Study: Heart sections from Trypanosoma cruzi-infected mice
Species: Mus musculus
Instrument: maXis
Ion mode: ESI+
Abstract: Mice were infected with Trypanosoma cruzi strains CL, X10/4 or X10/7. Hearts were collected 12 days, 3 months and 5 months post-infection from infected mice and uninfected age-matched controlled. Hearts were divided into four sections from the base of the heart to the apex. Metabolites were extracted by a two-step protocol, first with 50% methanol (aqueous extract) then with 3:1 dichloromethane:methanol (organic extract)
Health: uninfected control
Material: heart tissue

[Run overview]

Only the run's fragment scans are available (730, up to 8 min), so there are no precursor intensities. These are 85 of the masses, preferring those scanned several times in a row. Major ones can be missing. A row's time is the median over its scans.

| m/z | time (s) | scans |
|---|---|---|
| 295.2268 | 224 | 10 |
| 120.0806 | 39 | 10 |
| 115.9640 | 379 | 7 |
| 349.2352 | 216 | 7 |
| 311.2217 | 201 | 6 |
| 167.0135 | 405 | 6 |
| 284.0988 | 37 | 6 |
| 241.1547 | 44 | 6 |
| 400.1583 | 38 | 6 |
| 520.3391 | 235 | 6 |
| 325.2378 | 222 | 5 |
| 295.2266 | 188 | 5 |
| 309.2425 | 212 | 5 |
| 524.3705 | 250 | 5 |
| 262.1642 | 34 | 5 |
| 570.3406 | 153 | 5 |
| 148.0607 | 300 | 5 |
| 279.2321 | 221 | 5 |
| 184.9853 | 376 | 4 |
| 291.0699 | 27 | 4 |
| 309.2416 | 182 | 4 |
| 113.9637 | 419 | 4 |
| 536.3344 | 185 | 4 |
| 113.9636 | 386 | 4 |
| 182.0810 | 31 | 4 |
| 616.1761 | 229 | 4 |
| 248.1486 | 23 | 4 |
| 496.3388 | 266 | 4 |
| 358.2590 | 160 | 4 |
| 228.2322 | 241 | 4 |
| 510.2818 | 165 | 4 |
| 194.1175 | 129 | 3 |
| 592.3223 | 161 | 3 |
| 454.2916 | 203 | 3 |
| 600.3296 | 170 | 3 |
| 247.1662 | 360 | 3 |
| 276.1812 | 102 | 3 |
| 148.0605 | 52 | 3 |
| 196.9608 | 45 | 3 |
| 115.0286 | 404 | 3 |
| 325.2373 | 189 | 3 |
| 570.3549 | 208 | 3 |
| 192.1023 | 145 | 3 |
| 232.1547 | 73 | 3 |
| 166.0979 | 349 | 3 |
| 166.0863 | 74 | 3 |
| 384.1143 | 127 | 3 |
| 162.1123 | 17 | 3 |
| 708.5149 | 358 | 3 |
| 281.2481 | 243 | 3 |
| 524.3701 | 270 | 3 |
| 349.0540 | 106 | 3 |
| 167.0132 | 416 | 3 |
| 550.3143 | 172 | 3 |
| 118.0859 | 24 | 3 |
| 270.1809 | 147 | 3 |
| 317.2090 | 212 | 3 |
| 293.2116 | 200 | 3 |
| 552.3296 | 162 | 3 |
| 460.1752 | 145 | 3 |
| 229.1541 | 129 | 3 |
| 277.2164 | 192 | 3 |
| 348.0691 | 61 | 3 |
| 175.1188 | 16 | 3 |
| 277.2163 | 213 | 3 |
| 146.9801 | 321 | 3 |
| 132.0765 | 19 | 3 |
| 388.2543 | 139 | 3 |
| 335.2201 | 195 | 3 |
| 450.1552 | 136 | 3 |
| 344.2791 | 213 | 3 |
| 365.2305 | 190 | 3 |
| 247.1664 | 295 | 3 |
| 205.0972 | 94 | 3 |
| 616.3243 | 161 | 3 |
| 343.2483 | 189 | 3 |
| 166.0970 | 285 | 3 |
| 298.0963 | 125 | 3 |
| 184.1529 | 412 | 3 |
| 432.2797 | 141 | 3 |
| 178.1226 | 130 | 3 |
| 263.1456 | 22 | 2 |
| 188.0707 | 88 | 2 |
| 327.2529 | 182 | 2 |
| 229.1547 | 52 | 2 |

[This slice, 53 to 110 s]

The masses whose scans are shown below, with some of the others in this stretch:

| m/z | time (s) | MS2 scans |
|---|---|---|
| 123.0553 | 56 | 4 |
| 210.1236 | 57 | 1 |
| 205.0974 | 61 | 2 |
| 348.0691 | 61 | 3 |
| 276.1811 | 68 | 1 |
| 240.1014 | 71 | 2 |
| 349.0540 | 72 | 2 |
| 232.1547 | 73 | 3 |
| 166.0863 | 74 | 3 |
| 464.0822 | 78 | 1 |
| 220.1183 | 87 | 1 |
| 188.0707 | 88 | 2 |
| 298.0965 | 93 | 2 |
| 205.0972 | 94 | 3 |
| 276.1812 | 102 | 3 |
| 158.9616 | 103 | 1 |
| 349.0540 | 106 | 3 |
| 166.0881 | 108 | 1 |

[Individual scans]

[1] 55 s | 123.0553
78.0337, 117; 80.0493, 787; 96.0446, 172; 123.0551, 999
The ion is C6H7N2O+.
Peaks:
78.0337 C5H4N+
80.0493 C5H6N+
96.0446 C5H6NO+
123.0551 C6H7N2O+ precursor

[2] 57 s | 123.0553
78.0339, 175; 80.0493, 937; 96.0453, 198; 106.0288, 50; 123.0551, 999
Nicotinamide, NC(=O)c1cccnc1; C6H6N2O, [M+H]+. No standard was run.
Candidates for C6H6N2O [M+H]+, with the chance of each:
Nicotinamide, NC(=O)c1cccnc1: 91%
something else: 9%
Peaks:
78.0339 C5H4N+
80.0493 C5H6N+
96.0453 C5H6NO+
106.0288 C6H4NO+
123.0551 C6H7N2O+ precursor

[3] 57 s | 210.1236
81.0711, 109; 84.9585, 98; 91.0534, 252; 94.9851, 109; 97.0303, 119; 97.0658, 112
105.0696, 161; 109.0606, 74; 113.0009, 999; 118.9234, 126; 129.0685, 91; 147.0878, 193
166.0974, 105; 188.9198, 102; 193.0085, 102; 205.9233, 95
Low-mass fragments fit 105.0696 C8H9+, 97.0658 C6H9O+, 81.0711 C6H9+.

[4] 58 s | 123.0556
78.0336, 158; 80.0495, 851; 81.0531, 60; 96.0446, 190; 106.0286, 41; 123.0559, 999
Nicotinamide, NC(=O)c1cccnc1; C6H6N2O, [M+H]+. No standard was run.
Candidates for C6H6N2O [M+H]+, with the chance of each:
Nicotinamide, NC(=O)c1cccnc1: 91%
something else: 9%
Peaks:
78.0336 C5H4N+
80.0495 C5H6N+
96.0446 C5H6NO+
106.0286 C6H4NO+
123.0559 C6H7N2O+ precursor

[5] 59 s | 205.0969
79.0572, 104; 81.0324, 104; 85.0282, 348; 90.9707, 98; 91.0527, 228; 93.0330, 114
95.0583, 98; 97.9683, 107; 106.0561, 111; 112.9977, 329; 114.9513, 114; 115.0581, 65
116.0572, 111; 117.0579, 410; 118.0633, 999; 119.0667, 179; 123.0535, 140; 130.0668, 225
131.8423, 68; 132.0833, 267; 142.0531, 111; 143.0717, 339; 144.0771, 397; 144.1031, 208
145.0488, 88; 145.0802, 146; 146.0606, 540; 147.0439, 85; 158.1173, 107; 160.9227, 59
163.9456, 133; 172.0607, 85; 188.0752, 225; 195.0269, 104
The ion is C11H13N2O2+. Much of the strong signal is not assigned to this ion.

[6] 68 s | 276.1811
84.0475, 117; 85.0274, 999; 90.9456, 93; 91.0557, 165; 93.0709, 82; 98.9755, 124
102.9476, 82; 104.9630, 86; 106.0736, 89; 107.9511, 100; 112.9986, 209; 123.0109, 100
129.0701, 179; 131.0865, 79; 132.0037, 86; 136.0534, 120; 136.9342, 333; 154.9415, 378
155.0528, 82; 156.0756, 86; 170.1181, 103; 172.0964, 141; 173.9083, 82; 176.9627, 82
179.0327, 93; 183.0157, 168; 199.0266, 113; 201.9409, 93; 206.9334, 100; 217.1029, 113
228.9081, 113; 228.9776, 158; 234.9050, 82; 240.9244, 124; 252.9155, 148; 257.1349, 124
Best ion formula, uncertain: C13H26NO5+. This scan alone may not settle the call. Much of the strong signal is not assigned to this ion.

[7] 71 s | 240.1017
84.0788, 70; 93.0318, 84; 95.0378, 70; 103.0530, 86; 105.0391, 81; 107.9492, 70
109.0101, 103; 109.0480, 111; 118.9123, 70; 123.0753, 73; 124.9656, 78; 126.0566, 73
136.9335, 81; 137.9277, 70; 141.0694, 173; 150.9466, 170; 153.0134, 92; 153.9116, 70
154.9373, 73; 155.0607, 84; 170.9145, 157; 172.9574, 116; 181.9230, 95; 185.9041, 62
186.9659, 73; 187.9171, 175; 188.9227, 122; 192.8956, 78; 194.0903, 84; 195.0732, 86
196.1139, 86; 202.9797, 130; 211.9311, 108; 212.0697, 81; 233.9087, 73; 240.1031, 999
Best ion formula, uncertain: C15H14NO2+. This scan alone may not settle the call. Much of the strong signal is not assigned to this ion.

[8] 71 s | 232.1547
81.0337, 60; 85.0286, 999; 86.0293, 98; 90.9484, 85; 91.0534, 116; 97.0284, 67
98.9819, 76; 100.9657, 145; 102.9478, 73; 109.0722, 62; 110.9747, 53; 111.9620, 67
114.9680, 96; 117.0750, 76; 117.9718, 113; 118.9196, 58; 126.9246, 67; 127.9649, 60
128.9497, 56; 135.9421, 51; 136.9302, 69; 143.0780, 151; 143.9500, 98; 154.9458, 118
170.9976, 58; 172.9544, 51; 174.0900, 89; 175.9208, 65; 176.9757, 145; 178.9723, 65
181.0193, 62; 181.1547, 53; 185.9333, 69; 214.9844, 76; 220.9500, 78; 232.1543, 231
Best ion formula, uncertain: C11H22NO4+.
Peaks:
81.0337 C5H5O+
85.0286 C4H5O2+
91.0534 C7H7+
97.0284 C5H5O2+
232.1543 C11H22NO4+ precursor

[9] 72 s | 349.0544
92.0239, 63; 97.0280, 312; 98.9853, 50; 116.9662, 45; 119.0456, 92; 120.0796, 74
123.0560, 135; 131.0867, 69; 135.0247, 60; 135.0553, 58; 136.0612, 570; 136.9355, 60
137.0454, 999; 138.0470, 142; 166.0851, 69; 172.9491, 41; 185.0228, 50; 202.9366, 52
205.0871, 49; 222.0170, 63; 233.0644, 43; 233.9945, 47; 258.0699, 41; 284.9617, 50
[M+H]+ of C10H13N4O8P; best candidate, uncertain: Inosine-5'-monophosphate, O=c1nc[nH]c2c1ncn2C1OC(COP(=O)(O)O)C(O)C1O.
Candidates for C10H13N4O8P [M+H]+, with the chance of each:
Inosine-5'-monophosphate, O=c1nc[nH]c2c1ncn2C1OC(COP(=O)(O)O)C(O)C1O: 63%
something else: 37%
Peaks:
92.0239 C4H2N3+
97.0280 C5H5O2+
119.0456 C3H7N2O3+
120.0796 C8H10N+
135.0553 C7H7N2O+
136.0612 C4H10NO4+
222.0170 C6H9NO6P+

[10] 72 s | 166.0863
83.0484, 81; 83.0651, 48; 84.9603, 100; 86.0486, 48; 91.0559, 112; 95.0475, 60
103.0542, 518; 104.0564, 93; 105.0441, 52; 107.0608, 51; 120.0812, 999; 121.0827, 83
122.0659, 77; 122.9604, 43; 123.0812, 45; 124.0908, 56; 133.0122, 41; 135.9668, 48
Likely Phenylalanine, NC(Cc1ccccc1)C(=O)O (C9H11NO2, [M+H]+). This scan alone may not settle the call.
Candidates for C9H11NO2 [M+H]+, with the chance of each:
Phenylalanine, NC(Cc1ccccc1)C(=O)O: 81%
something else: 19%
Peaks:
83.0484 C5H7O+
103.0542 C8H7+
120.0812 C8H10N+ phenylalanine immonium
123.0812 C8H11O+

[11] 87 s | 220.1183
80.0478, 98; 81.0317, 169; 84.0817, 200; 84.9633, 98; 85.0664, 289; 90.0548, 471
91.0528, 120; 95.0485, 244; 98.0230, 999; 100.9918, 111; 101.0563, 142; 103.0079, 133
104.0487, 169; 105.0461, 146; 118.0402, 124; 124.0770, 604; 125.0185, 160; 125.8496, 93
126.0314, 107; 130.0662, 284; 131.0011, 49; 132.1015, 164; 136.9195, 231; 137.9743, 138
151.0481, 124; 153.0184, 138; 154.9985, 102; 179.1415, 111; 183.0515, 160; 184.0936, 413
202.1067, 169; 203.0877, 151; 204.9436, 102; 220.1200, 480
[M+H]+ of C9H17NO5; best candidate, uncertain: pantothenic acid, CC(C)(CO)C(O)C(=O)NCCC(=O)O.

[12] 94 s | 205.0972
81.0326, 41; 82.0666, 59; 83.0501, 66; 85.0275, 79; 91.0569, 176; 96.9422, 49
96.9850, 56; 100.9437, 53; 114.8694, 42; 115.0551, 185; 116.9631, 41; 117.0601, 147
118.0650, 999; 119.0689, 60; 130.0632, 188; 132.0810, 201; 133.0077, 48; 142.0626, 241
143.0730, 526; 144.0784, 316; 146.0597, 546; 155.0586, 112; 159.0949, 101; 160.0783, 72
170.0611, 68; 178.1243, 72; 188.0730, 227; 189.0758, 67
Likely Tryptophan, NC(Cc1c[nH]c2ccccc12)C(=O)O (C11H12N2O2, [M+H]+). This scan alone may not settle the call.
Candidates for C11H12N2O2 [M+H]+, with the chance of each:
Tryptophan, NC(Cc1c[nH]c2ccccc12)C(=O)O: 79%
something else: 21%
Peaks:
81.0326 C5H5O+
83.0501 C5H7O+
85.0275 C4H5O2+
115.0551 C9H7+
118.0650 C8H8N+ (piece *c1c[nH]c2ccccc12)
132.0810 C9H10N+ (piece *Cc1c[nH]c2ccccc12)
146.0597 C9H8NO+
170.0611 C11H8NO+

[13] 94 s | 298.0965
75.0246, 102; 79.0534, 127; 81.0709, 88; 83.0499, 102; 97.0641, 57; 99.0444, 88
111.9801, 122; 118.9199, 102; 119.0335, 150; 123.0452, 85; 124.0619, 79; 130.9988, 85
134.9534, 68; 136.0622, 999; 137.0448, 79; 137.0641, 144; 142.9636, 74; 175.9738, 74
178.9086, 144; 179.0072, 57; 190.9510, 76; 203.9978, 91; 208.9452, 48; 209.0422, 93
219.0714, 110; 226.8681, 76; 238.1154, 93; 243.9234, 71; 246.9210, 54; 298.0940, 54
Tentatively 5'-methylthioadenosine, CSCC1OC(n2cnc3c(N)ncnc32)C(O)C1O or a related isomer (C11H15N5O3S, [M+H]+).
Candidates for C11H15N5O3S [M+H]+, with the chance of each:
5'-methylthioadenosine, CSCC1OC(n2cnc3c(N)ncnc32)C(O)C1O: 26%
CSC1C(O)C(CO)OC1n1cnc2c(N)ncnc21: 8%
something else: 66%
Peaks:
79.0534 C6H7+
81.0709 C6H9+
83.0499 C5H7O+
97.0641 C6H9O+
99.0444 C5H7O2+
123.0452 C7H7O2+
136.0622 C5H6N5+
137.0448 C5H5N4O+
219.0714 C10H11N4S+
298.0940 C11H16N5O3S+ precursor

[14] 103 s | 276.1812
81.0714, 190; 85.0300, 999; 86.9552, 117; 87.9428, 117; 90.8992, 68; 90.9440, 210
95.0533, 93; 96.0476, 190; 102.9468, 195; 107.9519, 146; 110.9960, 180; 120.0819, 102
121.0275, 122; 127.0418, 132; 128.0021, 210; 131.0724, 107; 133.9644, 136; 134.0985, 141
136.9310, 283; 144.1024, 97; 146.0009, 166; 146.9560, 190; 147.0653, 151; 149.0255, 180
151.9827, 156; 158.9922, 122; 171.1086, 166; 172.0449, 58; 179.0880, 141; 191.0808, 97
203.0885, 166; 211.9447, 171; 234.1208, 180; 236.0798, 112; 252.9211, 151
Best ion formula, uncertain: C13H26NO5+. This scan alone may not settle the call. Much of the strong signal is not assigned to this ion.

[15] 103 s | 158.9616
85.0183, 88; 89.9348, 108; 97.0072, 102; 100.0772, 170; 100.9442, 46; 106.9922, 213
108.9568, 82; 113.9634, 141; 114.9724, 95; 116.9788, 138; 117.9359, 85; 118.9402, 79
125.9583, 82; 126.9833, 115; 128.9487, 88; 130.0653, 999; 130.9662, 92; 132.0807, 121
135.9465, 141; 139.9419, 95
Reads as salt cluster ion. This scan alone may not settle the call.

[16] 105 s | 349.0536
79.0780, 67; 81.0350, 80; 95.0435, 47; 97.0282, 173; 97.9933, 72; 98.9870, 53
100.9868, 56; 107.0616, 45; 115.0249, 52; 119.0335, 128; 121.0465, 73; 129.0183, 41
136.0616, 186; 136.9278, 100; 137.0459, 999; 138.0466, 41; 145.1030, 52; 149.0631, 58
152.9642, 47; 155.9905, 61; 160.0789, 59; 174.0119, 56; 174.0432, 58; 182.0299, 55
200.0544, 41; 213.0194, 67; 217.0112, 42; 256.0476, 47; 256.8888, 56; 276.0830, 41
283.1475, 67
Likely Inosine-5'-monophosphate, O=c1nc[nH]c2c1ncn2C1OC(COP(=O)(O)O)C(O)C1O or a close isomer (C10H13N4O8P, [M+H]+).
Candidates for C10H13N4O8P [M+H]+, with the chance of each:
Inosine-5'-monophosphate, O=c1nc[nH]c2c1ncn2C1OC(COP(=O)(O)O)C(O)C1O: 48%
inosine 3'-monophosphate, O=P(O)(O)OC1C(CO)OC(n2cnc3c(O)ncnc32)C1O: 7%
Inosine 2'-phosphate, O=c1nc[nH]c2c1ncn2C1OC(CO)C(O)C1OP(=O)(O)O: 5%
something else: 40%
Peaks:
97.0282 C5H5O2+
100.9868 C3HO4+
119.0335 C4H7O4+
136.0616 C4H10NO4+
137.0459 C5H5N4O+
200.0544 C8H10NO5+
256.0476 C9H11N3O4P+

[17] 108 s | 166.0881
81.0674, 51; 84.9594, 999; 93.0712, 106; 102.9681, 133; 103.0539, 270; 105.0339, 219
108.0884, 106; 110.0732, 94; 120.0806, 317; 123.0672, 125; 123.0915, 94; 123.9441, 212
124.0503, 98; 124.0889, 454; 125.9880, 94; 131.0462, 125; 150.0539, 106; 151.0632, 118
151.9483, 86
Low-mass fragments fit 120.0806 C8H10N+.

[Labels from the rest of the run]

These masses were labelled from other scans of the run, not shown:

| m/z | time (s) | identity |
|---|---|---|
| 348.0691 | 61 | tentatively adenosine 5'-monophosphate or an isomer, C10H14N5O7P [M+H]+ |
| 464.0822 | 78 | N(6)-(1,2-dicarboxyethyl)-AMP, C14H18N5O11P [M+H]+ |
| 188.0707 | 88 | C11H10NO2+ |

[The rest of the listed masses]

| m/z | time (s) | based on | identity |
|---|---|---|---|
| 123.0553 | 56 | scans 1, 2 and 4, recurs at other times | Nicotinamide, C6H6N2O [M+H]+ (perhaps background, or a peak's tail) |
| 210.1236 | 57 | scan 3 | not assigned |
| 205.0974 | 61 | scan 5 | probably C11H13N2O2+ (the spectrum may be mixed) |
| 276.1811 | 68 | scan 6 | tentatively C13H26NO5+ (the spectrum may be mixed) |
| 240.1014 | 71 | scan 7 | tentatively C15H14NO2+ (the spectrum may be mixed) |
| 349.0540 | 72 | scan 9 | tentatively Inosine-5'-monophosphate, C10H13N4O8P [M+H]+ |
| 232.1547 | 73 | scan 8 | tentatively C11H22NO4+ |
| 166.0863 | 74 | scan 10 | likely Phenylalanine, C9H11NO2 [M+H]+ |
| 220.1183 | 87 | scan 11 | tentatively pantothenic acid, C9H17NO5 [M+H]+ |
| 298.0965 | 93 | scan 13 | tentatively 5'-methylthioadenosine or an isomer, C11H15N5O3S [M+H]+ |
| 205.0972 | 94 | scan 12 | likely Tryptophan, C11H12N2O2 [M+H]+ |
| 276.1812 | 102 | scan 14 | tentatively C13H26NO5+ (the spectrum may be mixed) |
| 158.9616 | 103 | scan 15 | probably a salt cluster ion |
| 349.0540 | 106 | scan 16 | likely Inosine-5'-monophosphate or an isomer, C10H13N4O8P [M+H]+ |
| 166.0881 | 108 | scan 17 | not assigned |